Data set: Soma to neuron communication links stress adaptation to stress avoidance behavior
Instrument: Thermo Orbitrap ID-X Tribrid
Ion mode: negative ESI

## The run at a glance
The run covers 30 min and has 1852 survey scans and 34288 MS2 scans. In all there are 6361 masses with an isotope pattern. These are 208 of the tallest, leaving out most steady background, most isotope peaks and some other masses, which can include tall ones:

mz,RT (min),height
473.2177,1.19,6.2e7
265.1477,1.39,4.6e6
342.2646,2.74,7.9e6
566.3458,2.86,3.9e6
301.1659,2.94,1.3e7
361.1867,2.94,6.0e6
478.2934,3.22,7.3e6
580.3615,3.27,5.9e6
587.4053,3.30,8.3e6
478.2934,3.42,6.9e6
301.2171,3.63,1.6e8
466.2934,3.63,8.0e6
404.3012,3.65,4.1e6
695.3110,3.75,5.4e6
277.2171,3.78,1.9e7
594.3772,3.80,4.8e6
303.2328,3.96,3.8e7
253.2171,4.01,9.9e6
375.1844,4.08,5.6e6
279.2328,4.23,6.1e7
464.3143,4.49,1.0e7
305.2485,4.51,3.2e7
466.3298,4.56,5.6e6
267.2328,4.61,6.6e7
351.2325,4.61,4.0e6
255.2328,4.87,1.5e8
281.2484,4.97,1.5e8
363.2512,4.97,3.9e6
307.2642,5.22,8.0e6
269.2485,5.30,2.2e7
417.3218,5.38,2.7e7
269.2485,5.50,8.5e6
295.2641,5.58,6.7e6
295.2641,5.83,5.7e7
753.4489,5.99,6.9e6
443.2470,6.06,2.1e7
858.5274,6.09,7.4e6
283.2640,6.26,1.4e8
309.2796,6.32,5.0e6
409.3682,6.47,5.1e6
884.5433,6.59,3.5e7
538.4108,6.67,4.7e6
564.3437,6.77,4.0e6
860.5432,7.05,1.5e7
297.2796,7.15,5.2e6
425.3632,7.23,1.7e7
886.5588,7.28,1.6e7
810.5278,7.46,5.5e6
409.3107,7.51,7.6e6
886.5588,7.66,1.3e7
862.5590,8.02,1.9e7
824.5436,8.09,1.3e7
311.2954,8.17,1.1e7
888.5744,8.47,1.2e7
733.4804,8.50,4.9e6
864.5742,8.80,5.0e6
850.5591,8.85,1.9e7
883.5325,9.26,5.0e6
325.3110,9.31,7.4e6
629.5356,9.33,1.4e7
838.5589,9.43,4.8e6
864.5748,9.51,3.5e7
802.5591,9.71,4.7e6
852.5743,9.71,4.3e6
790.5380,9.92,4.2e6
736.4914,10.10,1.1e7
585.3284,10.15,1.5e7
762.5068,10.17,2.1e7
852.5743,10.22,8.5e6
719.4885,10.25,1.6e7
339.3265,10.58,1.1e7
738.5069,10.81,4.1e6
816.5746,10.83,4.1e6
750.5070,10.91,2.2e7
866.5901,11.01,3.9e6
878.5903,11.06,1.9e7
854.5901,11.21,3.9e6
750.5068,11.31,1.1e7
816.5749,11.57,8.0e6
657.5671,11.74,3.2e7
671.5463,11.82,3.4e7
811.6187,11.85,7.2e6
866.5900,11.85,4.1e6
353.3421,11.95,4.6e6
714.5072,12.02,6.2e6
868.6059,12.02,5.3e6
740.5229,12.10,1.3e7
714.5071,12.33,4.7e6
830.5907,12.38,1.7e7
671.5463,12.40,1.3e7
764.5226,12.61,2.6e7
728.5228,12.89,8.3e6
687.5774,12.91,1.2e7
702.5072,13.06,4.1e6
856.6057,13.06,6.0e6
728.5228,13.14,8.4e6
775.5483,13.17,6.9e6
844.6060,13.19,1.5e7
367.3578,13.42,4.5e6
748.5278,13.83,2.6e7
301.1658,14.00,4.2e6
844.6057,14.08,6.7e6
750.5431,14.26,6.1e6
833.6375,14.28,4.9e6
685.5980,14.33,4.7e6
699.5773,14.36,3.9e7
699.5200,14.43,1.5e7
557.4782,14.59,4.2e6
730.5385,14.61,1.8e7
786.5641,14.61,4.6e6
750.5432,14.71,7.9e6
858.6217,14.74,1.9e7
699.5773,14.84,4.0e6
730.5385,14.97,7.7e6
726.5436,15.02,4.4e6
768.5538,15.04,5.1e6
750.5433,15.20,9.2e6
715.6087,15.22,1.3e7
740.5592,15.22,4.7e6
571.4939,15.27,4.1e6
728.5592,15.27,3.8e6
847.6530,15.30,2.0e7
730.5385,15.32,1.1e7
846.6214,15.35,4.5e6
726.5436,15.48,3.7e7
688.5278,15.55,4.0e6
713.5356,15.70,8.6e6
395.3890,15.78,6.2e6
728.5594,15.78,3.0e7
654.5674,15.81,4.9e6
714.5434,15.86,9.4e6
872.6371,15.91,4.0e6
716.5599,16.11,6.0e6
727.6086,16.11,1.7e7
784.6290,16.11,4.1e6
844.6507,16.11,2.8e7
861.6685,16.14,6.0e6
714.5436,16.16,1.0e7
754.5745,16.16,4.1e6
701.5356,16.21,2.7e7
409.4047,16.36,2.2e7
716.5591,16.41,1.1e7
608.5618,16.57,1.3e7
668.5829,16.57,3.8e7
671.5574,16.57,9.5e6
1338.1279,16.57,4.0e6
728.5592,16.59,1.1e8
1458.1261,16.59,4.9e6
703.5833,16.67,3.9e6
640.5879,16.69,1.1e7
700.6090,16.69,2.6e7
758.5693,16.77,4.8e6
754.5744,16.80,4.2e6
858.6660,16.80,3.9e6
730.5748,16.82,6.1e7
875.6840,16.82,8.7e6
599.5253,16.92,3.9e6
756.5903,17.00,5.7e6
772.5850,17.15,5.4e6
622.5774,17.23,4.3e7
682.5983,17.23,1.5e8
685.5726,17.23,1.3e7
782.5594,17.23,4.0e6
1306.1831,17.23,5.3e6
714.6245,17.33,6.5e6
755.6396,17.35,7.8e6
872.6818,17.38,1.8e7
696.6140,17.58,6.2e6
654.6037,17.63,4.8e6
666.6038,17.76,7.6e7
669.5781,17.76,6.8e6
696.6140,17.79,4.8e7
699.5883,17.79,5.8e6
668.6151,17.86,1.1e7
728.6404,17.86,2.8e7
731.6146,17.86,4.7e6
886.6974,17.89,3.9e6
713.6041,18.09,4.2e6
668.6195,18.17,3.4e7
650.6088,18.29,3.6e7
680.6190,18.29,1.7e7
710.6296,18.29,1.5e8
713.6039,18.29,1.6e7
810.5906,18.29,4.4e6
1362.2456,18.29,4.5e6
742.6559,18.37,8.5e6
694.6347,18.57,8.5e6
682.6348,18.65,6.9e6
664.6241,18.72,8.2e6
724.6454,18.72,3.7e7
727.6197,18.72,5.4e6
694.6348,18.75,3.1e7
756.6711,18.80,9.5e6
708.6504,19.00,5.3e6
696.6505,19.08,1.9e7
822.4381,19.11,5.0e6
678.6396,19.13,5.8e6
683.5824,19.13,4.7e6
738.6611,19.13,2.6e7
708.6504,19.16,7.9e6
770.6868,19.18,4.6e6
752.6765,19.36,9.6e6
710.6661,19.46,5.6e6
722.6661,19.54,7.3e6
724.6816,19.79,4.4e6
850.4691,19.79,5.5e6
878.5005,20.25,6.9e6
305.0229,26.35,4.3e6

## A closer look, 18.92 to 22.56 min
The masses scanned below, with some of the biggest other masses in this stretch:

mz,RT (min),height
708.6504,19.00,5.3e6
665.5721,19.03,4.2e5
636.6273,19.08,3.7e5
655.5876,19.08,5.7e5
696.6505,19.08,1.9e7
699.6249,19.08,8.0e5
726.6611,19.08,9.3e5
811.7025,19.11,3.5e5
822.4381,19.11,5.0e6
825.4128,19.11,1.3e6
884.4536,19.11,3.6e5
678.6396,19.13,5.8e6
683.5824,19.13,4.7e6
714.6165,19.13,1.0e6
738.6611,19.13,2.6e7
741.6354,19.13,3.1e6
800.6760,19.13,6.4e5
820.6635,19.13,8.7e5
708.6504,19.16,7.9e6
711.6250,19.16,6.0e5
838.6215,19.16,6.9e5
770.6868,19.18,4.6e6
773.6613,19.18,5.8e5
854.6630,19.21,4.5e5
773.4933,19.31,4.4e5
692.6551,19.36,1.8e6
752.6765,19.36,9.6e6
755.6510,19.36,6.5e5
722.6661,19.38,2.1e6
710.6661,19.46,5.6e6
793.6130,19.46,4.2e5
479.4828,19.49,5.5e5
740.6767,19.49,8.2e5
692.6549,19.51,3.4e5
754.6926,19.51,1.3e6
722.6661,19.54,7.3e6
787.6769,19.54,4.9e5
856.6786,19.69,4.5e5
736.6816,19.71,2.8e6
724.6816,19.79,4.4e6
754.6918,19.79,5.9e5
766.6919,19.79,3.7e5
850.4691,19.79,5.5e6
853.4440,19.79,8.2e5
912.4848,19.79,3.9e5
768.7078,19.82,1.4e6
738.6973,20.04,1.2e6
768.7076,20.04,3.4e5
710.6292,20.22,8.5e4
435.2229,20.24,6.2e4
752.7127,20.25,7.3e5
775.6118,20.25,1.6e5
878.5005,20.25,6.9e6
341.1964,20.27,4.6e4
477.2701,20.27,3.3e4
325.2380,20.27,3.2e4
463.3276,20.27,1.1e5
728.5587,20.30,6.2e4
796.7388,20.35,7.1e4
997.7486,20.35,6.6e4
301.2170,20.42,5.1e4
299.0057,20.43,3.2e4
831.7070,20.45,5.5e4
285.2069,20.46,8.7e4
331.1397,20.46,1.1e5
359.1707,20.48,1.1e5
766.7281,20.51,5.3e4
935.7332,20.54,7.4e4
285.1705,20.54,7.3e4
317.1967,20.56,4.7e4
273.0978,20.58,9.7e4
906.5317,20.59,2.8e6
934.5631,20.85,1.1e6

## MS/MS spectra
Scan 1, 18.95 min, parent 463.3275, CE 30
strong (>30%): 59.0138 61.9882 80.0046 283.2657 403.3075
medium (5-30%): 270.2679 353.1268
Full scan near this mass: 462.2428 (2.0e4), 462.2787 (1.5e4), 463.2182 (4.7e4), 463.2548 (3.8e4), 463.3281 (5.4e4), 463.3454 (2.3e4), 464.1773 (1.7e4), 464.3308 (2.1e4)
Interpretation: Ion formula C24H47O8-; adduct and structure open. This ion alone may not settle the call. The spectrum may be mixed.

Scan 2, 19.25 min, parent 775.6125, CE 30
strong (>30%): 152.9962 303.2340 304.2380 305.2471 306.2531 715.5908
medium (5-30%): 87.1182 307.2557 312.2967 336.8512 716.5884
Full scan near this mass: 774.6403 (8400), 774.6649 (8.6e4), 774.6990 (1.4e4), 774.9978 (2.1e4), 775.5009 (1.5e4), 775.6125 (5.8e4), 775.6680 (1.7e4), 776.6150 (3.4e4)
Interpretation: Mass differences fit C2H4O2 to 715.5908. No formula scored well. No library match.

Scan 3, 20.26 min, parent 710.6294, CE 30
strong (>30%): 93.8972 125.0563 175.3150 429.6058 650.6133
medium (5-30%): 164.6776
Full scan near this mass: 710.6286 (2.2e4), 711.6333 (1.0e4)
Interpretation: Best ion formula, uncertain: C43H84NO6-.

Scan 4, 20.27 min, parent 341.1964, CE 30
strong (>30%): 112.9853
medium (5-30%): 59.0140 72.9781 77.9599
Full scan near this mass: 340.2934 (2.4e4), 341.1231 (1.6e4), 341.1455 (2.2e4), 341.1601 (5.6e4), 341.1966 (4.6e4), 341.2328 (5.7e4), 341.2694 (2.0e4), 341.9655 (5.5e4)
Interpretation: Best ion formula, uncertain: C18H29O6-. A better scan would help confirm this. Some main peaks are unassigned, so the spectrum may be mixed. The spectrum may be mixed.

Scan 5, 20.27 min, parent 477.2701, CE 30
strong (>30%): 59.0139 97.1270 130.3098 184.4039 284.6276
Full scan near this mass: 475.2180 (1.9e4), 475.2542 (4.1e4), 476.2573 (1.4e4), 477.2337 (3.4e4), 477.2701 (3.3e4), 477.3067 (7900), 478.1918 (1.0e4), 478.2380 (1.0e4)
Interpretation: Best ion formula, uncertain: C23H41O10-. A better scan would help confirm this. Some main peaks are unassigned, so the spectrum may be mixed. The spectrum may be mixed.

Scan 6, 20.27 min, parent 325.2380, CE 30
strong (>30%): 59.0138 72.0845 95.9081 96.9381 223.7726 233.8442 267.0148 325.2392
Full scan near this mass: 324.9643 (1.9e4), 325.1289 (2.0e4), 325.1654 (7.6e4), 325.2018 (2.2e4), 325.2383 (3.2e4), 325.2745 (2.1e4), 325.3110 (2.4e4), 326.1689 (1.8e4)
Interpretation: Best ion formula, uncertain: C19H33O4-. The spectrum may be mixed.

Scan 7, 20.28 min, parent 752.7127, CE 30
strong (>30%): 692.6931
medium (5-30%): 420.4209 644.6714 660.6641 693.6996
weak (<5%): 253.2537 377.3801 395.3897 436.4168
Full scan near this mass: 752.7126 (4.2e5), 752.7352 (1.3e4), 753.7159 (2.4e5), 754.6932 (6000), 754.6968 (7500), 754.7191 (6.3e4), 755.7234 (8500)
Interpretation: Likely formula C45H91NO3 ([M+CH3COO]-, ion C47H94NO5-). (p = 0.97).
Peak assignments: 692.6931: C45H90NO3- (C2H4O2 lost); 644.6714: C44H86NO- (C3H8O4 lost); 420.4209: C28H54NO-; 395.3897: C26H51O2-

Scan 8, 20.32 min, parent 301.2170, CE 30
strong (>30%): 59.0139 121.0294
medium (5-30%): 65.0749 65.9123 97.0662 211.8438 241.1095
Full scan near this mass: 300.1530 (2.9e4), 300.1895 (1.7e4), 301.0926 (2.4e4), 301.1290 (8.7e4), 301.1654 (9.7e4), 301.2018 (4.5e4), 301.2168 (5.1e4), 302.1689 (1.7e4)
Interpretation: Best ion formula, uncertain: C20H29O2-. (p = 0.82) The spectrum may be mixed.
Peak assignments: 121.0294: C7H5O2- (C13H24 lost); 97.0662: C6H9O-; 59.0139: C2H3O2-

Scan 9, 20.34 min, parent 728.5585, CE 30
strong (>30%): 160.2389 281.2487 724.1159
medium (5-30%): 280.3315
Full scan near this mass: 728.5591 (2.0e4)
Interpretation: Likely formula C41H80NO7P ([M-H]-, ion C41H79NO7P-). (p = 0.72).
Peak assignments: 281.2487: C18H33O2-

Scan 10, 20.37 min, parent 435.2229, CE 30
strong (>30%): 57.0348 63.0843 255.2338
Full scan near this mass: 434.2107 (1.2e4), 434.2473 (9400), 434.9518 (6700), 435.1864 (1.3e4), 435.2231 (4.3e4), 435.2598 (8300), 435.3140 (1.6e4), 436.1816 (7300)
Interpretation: Best ion formula, uncertain: C20H35O10-. This ion alone may not settle the call. (p = 0.64) The spectrum may be mixed.
Peak assignments: 255.2338: C16H31O2- (C4H4O8 lost); 57.0348: C3H5O-

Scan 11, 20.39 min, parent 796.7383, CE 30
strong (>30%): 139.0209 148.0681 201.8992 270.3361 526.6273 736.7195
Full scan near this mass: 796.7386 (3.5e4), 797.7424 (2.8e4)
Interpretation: Probably Cer 47:0;O3, C47H95NO4, as [M+CH3COO]-. Some main peaks are unassigned, so the spectrum may be mixed.

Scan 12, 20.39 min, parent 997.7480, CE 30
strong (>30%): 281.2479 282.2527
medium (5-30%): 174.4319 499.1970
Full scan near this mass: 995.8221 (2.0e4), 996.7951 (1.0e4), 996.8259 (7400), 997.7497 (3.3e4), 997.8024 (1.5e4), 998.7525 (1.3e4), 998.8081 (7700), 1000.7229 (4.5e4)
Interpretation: Best ion formula, uncertain: C64H101O8-. A better scan would help confirm this. Some main peaks are unassigned, so the spectrum may be mixed.

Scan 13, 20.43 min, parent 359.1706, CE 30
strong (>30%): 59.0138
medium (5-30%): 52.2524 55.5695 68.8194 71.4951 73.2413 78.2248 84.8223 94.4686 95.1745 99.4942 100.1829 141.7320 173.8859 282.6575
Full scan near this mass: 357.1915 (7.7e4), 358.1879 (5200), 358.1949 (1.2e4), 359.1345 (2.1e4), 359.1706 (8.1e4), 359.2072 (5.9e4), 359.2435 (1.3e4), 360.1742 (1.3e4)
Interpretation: Ion formula C17H27O8-; adduct and structure open. A better scan would help confirm this. Some main peaks are unassigned, so the spectrum may be mixed. The spectrum may be mixed.

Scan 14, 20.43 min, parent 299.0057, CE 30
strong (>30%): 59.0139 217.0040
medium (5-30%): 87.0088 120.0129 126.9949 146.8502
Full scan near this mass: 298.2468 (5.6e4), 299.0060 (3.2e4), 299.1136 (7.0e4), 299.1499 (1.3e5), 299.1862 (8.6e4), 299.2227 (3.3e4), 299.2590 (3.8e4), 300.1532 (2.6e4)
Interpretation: No formula scored well. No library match. The spectrum may be mixed.

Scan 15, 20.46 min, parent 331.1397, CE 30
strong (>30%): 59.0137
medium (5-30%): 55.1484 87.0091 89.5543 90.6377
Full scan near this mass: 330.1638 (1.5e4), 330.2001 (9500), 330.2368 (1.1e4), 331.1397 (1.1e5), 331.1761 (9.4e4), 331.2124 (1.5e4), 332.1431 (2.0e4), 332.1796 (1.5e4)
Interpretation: Ion formula C15H23O8-; adduct and structure open. (p = 0.97) The spectrum may be mixed.
Peak assignments: 87.0091: C3H3O3-; 59.0137: C2H3O2-

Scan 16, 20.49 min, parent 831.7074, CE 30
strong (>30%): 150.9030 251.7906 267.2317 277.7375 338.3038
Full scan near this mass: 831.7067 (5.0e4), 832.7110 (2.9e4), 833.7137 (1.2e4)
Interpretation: Best ion formula, uncertain: C52H95O7-. Some main peaks are unassigned, so the spectrum may be mixed.

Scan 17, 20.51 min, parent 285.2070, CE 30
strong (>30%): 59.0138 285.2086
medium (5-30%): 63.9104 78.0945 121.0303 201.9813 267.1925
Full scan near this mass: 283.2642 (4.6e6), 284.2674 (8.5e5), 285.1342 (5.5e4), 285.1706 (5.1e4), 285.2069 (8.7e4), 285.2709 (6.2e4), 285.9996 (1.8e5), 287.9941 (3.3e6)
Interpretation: Ion formula C16H29O4-; adduct and structure open. A better scan would help confirm this. (p = 0.93) The spectrum may be mixed.
Peak assignments: 285.2086: C16H29O4- precursor; 121.0303: C7H5O2-; 59.0138: C2H3O2-

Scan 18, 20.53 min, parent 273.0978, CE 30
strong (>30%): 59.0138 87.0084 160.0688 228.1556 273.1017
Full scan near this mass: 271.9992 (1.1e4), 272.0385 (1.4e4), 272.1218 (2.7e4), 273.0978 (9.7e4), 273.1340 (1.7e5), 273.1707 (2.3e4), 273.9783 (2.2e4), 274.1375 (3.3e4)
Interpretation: Likely formula C12H18O7 ([M-H]-, ion C12H17O7-). (p = 0.70) The spectrum may be mixed.
Peak assignments: 87.0084: C3H3O3- (C9H14O4 lost); 59.0138: C2H3O2-

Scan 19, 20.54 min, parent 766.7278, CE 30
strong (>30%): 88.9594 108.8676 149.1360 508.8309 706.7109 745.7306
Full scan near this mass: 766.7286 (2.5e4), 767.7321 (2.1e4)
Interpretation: Best ion formula, uncertain: C48H96NO5-. Some main peaks are unassigned, so the spectrum may be mixed.

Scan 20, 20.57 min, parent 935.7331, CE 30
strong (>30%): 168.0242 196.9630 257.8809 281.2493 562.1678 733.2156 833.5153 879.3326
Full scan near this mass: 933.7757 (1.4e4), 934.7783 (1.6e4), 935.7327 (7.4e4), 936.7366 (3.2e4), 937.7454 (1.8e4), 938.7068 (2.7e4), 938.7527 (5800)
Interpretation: Best ion formula, uncertain: C59H99O8-.

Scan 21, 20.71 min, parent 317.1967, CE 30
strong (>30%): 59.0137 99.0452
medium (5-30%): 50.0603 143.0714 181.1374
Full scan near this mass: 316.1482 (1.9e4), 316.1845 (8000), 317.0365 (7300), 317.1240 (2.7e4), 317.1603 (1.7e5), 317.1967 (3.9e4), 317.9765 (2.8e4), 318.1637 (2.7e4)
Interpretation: Ion formula C16H29O6-; adduct and structure open. (p = 0.95).
Peak assignments: 143.0714: C7H11O3- (C9H18O3 lost); 99.0452: C5H7O2-; 59.0137: C2H3O2-

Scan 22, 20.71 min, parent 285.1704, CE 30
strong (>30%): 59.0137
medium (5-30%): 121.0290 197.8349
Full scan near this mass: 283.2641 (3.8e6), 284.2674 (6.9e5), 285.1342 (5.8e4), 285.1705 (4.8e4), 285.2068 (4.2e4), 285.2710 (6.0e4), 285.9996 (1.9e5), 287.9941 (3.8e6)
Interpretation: Ion formula C15H25O5-; adduct and structure open. (p = 0.94).
Peak assignments: 121.0290: C7H5O2-; 59.0137: C2H3O2-

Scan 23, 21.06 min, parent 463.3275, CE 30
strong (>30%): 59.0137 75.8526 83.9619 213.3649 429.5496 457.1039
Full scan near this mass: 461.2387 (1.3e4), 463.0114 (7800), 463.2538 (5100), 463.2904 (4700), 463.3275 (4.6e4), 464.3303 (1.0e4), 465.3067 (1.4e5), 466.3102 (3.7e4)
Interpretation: Best ion formula, uncertain: C24H47O8-. This ion alone may not settle the call. Some main peaks are unassigned, so the spectrum may be mixed.

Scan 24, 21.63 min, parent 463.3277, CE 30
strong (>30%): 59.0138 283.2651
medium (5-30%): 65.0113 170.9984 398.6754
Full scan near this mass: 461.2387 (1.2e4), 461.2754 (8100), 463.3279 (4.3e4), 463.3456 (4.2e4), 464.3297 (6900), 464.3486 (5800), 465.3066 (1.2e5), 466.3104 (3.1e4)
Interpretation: Best ion formula, uncertain: C24H47O8-. A better scan would help confirm this. (p = 0.71).
Peak assignments: 283.2651: C18H35O2- (C6H12O6 lost); 59.0138: C2H3O2-

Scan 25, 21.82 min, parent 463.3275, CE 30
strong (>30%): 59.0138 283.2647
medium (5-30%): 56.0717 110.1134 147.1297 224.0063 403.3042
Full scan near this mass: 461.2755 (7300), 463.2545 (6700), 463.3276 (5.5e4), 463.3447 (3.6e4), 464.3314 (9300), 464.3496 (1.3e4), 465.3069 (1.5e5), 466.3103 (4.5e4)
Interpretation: Ion formula C24H47O8-; adduct and structure open. This ion alone may not settle the call. (p = 0.92).
Peak assignments: 283.2647: C18H35O2- (C6H12O6 lost); 59.0138: C2H3O2-

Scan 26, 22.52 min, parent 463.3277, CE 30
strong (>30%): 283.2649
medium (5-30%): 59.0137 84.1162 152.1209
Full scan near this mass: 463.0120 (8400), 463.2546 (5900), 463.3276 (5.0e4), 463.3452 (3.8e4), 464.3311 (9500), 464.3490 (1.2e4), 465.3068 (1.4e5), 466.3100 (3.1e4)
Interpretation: Best ion formula, uncertain: C24H47O8-. This ion alone may not settle the call. (p = 0.78) The spectrum may be mixed.
Peak assignments: 283.2649: C18H35O2- (C6H12O6 lost); 59.0137: C2H3O2-

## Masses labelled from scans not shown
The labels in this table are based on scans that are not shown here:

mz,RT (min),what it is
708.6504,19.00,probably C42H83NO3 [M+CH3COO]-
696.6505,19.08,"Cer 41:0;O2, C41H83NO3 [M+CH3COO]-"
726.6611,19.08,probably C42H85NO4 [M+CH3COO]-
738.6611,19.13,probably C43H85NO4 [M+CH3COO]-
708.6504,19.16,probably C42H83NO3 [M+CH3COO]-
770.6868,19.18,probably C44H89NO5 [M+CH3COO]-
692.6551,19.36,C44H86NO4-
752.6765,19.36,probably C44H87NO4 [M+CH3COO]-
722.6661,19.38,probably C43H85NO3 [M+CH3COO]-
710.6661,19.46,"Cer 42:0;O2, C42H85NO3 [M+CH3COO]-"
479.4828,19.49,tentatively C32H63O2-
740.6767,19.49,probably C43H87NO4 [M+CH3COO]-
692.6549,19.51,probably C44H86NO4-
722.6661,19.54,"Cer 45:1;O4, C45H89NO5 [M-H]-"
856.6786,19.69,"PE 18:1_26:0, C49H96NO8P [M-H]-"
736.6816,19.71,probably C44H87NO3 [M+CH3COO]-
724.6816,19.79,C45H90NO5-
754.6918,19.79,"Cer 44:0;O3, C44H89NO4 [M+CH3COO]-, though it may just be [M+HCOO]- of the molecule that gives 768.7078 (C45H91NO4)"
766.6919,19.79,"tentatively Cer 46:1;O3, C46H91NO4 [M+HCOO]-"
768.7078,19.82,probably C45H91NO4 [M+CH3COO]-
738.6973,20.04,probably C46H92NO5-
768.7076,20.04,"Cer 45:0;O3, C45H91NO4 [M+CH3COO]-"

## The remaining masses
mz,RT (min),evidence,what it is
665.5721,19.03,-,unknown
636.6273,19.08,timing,probably [M-H]- of the molecule that gives 696.6505 (Cer 41:0;O2)
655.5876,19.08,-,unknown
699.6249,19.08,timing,probably [M+NO3]- of the molecule that gives 696.6505 (Cer 41:0;O2)
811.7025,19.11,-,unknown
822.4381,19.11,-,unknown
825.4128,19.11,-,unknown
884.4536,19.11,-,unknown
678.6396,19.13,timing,probably [M-H]- of the molecule that gives 738.6611 (C43H85NO4)
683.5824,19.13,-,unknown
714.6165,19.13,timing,probably [M+Cl]- of the molecule that gives 738.6611 (C43H85NO4)
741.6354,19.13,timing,probably [M+NO3]- of the molecule that gives 738.6611 (C43H85NO4)
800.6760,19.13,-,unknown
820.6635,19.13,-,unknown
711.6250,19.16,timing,probably [M+NO3]- of the molecule that gives 708.6504 (C42H83NO3)
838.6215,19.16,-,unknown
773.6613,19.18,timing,probably [M+NO3]- of the molecule that gives 770.6868 (C44H89NO5)
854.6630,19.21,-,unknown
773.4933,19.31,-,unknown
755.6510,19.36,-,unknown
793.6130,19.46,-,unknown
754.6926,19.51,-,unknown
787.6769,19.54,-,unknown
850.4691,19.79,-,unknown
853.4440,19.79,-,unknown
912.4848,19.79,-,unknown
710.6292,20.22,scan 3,tentatively C43H84NO6-
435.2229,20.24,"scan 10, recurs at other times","tentatively C20H35O10- (the spectrum may be mixed) (perhaps background, or a peak's tail)"
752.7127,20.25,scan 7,probably C45H91NO3 [M+CH3COO]-
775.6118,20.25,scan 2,unknown
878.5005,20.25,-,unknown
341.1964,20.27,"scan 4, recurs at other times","tentatively C18H29O6- (the spectrum may be mixed) (perhaps background, or a peak's tail)"
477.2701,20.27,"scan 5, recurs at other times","tentatively C23H41O10- (the spectrum may be mixed) (perhaps background, or a peak's tail)"
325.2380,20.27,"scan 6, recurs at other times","tentatively C19H33O4- (the spectrum may be mixed) (perhaps background, or a peak's tail)"
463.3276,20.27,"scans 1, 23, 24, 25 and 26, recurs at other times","probably C24H47O8- (the spectrum may be mixed) (perhaps background, or a peak's tail)"
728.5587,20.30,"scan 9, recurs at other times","probably C41H80NO7P [M-H]- (perhaps background, or a peak's tail)"
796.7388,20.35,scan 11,"likely Cer 47:0;O3, C47H95NO4 [M+CH3COO]- (the spectrum may be mixed)"
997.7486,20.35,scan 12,tentatively C64H101O8- (the spectrum may be mixed)
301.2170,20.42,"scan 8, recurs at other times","tentatively C20H29O2- (the spectrum may be mixed) (perhaps background, or a peak's tail)"
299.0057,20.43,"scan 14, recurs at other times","unknown (perhaps background, or a peak's tail)"
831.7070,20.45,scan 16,tentatively C52H95O7- (the spectrum may be mixed)
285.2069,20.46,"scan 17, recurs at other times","probably C16H29O4- (the spectrum may be mixed) (perhaps background, or a peak's tail)"
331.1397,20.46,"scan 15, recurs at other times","C15H23O8- (the spectrum may be mixed) (perhaps background, or a peak's tail)"
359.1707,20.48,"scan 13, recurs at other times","probably C17H27O8- (the spectrum may be mixed) (perhaps background, or a peak's tail)"
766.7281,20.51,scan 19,tentatively C48H96NO5- (the spectrum may be mixed)
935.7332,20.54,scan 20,tentatively C59H99O8-
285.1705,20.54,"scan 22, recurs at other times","C15H25O5- (perhaps background, or a peak's tail)"
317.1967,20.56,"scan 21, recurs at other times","C16H29O6- (perhaps background, or a peak's tail)"
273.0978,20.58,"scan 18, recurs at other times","probably C12H18O7 [M-H]- (the spectrum may be mixed) (perhaps background, or a peak's tail)"
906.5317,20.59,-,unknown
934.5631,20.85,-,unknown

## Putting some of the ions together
- At 19.08 min, 3 masses probably come from one molecule, Cer 41:0;O2 (C41H83NO3): 696.6505 [M+CH3COO]-, 636.6273 [M-H]- and 699.6249 [M+NO3]-.
- At 19.13 min, 4 masses probably come from one molecule, C43H85NO4: 738.6611 [M+CH3COO]-, 678.6396 [M-H]-, 714.6165 [M+Cl]- and 741.6354 [M+NO3]-.
- At 19.16 min, 2 masses probably come from one molecule, C42H83NO3: 708.6504 [M+CH3COO]- and 711.6250 [M+NO3]-.
- At 19.18 min, 2 masses probably come from one molecule, C44H89NO5: 770.6868 [M+CH3COO]- and 773.6613 [M+NO3]-.